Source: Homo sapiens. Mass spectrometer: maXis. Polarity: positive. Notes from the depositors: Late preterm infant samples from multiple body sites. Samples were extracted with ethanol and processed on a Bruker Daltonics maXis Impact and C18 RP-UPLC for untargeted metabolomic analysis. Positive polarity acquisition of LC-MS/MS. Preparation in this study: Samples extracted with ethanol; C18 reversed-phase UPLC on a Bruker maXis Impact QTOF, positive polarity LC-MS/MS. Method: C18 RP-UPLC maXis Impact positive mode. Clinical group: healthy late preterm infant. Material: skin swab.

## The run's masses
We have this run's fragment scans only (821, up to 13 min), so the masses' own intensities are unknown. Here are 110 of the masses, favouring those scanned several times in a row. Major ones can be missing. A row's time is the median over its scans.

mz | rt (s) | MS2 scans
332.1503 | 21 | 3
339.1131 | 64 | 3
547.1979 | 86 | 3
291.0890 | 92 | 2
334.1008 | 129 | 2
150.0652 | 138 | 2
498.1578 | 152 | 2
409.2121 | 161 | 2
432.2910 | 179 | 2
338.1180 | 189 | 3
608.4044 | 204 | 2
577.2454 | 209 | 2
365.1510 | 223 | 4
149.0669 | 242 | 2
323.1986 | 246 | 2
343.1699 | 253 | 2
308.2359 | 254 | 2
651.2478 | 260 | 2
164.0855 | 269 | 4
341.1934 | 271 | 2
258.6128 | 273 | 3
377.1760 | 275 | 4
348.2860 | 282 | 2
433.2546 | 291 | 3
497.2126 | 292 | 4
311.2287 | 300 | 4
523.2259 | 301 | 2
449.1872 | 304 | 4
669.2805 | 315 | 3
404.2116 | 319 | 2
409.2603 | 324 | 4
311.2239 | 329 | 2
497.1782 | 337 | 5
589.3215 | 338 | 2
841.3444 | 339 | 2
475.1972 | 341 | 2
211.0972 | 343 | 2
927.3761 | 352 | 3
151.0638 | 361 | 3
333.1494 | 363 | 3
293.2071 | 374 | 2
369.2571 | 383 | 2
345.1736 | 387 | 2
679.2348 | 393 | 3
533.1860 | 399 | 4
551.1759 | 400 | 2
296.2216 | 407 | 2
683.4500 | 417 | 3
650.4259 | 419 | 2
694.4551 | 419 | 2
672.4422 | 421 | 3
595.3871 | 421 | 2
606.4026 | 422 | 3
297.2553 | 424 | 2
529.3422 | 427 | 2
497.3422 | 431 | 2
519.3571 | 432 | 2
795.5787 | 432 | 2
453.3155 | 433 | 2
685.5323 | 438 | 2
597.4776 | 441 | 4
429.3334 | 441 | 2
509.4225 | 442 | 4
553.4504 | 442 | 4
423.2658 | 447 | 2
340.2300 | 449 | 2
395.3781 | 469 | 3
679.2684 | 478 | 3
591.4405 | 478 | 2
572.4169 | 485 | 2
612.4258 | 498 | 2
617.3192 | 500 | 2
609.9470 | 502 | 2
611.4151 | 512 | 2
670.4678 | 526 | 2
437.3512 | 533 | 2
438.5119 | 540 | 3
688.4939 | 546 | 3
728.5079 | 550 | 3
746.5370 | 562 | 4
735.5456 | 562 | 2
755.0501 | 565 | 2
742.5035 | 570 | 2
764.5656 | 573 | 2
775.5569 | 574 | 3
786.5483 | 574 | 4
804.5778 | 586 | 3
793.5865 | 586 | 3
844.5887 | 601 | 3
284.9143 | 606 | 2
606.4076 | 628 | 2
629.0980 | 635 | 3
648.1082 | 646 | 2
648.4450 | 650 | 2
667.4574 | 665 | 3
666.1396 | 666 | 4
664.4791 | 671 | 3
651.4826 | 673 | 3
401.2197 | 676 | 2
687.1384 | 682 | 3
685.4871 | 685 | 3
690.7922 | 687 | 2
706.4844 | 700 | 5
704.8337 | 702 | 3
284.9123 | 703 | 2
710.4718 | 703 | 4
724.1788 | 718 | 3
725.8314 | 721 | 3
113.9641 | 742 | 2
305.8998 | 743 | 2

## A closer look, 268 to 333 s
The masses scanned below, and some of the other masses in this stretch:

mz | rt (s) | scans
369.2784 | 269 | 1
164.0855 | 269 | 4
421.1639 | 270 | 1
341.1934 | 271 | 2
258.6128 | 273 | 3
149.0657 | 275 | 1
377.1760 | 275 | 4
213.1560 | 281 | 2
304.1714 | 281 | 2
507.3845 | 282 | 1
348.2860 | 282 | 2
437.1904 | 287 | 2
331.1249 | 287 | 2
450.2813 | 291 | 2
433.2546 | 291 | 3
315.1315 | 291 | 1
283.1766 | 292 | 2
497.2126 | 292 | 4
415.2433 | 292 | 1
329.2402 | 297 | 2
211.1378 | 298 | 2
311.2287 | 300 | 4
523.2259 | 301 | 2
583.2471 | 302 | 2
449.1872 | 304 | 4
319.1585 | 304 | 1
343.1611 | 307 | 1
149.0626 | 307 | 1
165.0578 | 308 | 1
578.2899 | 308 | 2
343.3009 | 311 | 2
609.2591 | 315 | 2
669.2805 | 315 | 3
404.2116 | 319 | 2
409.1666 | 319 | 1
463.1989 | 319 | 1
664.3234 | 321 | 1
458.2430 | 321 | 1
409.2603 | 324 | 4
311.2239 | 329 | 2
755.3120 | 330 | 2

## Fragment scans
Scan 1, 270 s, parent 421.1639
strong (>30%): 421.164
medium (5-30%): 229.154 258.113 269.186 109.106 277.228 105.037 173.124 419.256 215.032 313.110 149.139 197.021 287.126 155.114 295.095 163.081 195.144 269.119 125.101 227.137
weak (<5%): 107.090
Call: Ion formula probably C23H26NaO6+. This ion alone may not settle the call.

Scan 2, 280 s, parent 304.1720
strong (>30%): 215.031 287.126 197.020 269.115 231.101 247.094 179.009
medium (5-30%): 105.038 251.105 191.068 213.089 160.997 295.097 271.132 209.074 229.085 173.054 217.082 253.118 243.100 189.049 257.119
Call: Formula: undetermined. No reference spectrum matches.

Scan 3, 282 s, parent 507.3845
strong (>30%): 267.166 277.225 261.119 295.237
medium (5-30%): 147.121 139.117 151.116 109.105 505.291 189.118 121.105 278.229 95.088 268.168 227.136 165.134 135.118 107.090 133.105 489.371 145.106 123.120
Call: Losses from the precursor: H2O to 489.371. Small ions: 135.118 C10H15+. Formula: undetermined. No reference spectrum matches.

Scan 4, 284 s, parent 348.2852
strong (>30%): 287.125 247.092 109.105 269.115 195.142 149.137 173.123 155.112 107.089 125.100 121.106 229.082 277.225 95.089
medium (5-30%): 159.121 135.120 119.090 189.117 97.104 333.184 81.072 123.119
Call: Small ions: 123.119 C9H15+, 81.072 C6H9+. Formula: undetermined. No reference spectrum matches.

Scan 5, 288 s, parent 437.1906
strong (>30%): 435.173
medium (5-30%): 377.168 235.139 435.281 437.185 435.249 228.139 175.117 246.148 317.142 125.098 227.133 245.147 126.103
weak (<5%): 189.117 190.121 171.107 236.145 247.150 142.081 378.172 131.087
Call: Losses from the precursor: C2H4O2 to 377.168. Formula candidates: C25H29N2O3S+ 0.08. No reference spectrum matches.

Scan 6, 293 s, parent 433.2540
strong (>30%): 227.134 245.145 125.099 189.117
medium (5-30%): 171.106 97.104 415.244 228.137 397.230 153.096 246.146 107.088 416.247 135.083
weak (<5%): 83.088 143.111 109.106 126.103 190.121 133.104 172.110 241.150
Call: Losses from the precursor: H2O to 415.244, 2 H2O to 397.230. Formula: undetermined. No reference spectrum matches.

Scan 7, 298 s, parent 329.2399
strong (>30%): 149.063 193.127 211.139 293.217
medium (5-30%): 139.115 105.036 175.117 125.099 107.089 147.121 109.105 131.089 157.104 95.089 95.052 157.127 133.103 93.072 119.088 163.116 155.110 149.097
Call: Losses from the precursor: 2 H2O to 293.217. Small ions: 93.072 C7H9+. Formula: undetermined. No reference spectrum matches.

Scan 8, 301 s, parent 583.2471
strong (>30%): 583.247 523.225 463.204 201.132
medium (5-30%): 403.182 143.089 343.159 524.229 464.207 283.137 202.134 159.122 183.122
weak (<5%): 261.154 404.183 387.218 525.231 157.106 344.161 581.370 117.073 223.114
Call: Losses from the precursor: C2H4O2 to 523.225, C6H12O6 to 403.182. Formula: undetermined. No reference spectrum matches.

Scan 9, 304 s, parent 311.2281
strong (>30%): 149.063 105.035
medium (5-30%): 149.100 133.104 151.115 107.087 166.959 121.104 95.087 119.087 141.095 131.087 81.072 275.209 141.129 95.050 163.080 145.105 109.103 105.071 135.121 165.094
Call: Losses from the precursor: 2 H2O to 275.209. Small ions: 109.103 C8H13+, 107.087 C8H11+, 95.087 C7H11+, 81.072 C6H9+. Formula: undetermined. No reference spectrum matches.

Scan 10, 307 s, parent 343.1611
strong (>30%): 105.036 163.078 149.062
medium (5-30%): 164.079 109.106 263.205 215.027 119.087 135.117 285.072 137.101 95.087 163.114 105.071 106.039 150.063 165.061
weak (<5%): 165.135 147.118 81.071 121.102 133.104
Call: Ion formula probably C20H24ClN2O+. This scan alone may not settle the call. Estimated probability 0.59.
Peak formulas, by exact mass: 81.071 C6H9+; 95.087 C7H11+; 105.071 C8H9+; 119.087 C9H11+; 121.102 C9H13+; 135.117 C10H15+; 147.118 C11H15+; 215.027 C13H8ClO+

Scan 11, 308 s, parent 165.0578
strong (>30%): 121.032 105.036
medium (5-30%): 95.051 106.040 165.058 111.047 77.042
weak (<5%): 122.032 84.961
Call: Losses from the precursor: C2H4O2 to 105.036. Formula candidates: C6H13O3S+ 0.28. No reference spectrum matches.

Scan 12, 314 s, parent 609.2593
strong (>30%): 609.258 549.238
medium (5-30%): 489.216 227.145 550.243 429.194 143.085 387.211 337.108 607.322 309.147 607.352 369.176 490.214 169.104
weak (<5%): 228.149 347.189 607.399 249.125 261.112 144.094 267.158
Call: Likely formula C28H42O13 ([M+Na]+, ion C28H42NaO13+). This scan alone may not settle the call. Estimated probability 0.86.
Peak formulas, by exact mass: 227.145 C16H19O+; 249.125 C16H18NaO+; 337.108 C11H22NaO10+; 347.189 C20H27O5+; 369.176 C15H29O10+; 387.211 C21H32NaO5+; 429.194 C17H33O12+; 609.258 C28H42NaO13+ (precursor)

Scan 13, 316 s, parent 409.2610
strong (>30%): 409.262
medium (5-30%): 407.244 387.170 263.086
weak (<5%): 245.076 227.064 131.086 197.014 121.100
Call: Ion formula probably C23H37O6+. This scan alone may not settle the call.

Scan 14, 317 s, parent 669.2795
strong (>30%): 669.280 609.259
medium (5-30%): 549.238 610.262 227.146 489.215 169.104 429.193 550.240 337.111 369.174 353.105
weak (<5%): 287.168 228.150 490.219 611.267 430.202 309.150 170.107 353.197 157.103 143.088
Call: Ion formula probably C30H46NaO15+. Estimated probability 0.69.
Peak formulas, by exact mass: 369.174 C15H29O10+; 669.280 C30H46NaO15+ (precursor)

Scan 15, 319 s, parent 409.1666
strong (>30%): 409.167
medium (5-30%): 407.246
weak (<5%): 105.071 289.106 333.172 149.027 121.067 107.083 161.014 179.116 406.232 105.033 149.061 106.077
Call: Ion formula probably C22H26NaO6+. This scan alone may not settle the call.

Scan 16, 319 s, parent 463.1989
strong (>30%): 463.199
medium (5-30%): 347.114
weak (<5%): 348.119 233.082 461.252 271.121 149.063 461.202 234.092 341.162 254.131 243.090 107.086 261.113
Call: Likely formula C22H32O9 ([M+Na]+, ion C22H32NaO9+). This scan alone may not settle the call. Estimated probability 0.75.
Peak formulas, by exact mass: 233.082 C13H13O4+; 271.121 C13H19O6+; 347.114 C16H20NaO7+; 463.199 C22H32NaO9+ (precursor)

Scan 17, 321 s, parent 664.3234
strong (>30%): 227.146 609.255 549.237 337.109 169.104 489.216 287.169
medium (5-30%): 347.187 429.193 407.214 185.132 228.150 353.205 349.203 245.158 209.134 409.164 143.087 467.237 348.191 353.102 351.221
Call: Ion formula probably C30H50NO15+. This ion alone may not settle the call. Estimated probability 0.60.
Peak formulas, by exact mass: 143.087 C11H11+; 185.132 C14H17+; 209.134 C16H17+; 227.146 C16H19O+; 337.109 C20H17O5+; 347.187 C20H27O5+; 349.203 C20H29O5+; 353.102 C20H17O6+; 429.193 C17H33O12+; 489.216 C19H37O14+; 549.237 C28H37O11+

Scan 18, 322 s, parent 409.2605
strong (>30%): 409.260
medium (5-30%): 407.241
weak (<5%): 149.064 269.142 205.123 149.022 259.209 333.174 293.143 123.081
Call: Ion formula probably C23H37O6+. This scan alone may not settle the call.

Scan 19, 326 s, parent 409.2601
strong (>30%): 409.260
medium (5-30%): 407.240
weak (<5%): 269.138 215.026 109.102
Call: Ion formula probably C23H37O6+. This scan alone may not settle the call.

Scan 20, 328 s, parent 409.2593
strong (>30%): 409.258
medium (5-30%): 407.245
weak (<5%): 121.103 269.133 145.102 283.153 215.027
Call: Ion formula probably C23H37O6+. This scan alone may not settle the call.

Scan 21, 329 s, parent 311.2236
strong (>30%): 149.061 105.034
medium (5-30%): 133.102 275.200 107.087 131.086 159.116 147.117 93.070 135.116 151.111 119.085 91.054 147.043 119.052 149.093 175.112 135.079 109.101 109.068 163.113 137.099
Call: Ion formula probably C18H31O4+. Estimated probability 0.82.
Peak formulas, by exact mass: 91.054 C7H7+; 93.070 C7H9+; 105.034 C7H5O+; 107.087 C8H11+; 109.101 C8H13+; 119.085 C9H11+; 131.086 C10H11+; 133.102 C10H13+; 135.079 C9H11O+; 135.116 C10H15+; 147.043 C9H7O2+; 147.117 C11H15+; 149.061 C9H9O2+; 151.111 C10H15O+; 159.116 C12H15+; 163.113 C11H15O+; 275.200 C18H27O2+ (2 H2O lost)

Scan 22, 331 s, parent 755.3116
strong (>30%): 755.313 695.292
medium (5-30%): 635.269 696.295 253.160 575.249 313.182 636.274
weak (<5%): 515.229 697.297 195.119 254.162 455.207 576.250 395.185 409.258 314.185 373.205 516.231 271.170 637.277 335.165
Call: Ion formula probably C34H52NaO17+. Estimated probability 0.67.
Peak formulas, by exact mass: 195.119 C15H15+; 253.160 C18H21O+; 575.249 C28H40NaO11+; 755.313 C34H52NaO17+ (precursor)

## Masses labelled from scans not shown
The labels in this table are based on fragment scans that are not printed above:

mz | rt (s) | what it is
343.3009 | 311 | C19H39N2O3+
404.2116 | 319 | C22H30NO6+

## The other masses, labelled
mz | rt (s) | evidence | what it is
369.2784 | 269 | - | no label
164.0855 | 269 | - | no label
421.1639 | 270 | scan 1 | tentatively C23H26NaO6+
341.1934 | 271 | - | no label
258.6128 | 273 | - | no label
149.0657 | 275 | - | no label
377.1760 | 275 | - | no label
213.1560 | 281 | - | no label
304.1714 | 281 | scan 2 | no label
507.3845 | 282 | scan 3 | no label
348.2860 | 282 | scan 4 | no label
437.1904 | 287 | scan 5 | no label
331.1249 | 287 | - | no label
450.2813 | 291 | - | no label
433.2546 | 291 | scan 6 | no label
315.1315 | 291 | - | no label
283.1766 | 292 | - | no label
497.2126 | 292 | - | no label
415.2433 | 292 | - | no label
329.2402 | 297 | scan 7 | no label
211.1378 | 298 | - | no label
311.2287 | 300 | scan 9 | no label
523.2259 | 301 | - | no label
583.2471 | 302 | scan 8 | no label
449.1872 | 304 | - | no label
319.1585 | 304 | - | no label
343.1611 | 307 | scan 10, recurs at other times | tentatively C20H24ClN2O+ (perhaps background, or a peak's tail)
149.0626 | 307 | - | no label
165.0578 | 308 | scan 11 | no label
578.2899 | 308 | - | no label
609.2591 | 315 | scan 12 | probably C28H42O13 [M+Na]+
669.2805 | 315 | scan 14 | tentatively C30H46NaO15+
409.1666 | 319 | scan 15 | tentatively C22H26NaO6+
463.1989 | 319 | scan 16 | probably C22H32O9 [M+Na]+
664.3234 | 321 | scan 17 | tentatively C30H50NO15+
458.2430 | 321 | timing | probably [M+NH4]+ of the molecule that gives 463.1989 (C22H32O9)
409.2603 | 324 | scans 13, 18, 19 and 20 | tentatively C23H37O6+
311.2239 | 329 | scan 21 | tentatively C18H31O4+
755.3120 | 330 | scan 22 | tentatively C34H52NaO17+

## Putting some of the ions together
- At 319 s, 2 masses probably come from one molecule, C22H32O9: 463.1989 [M+Na]+ and 458.2430 [M+NH4]+.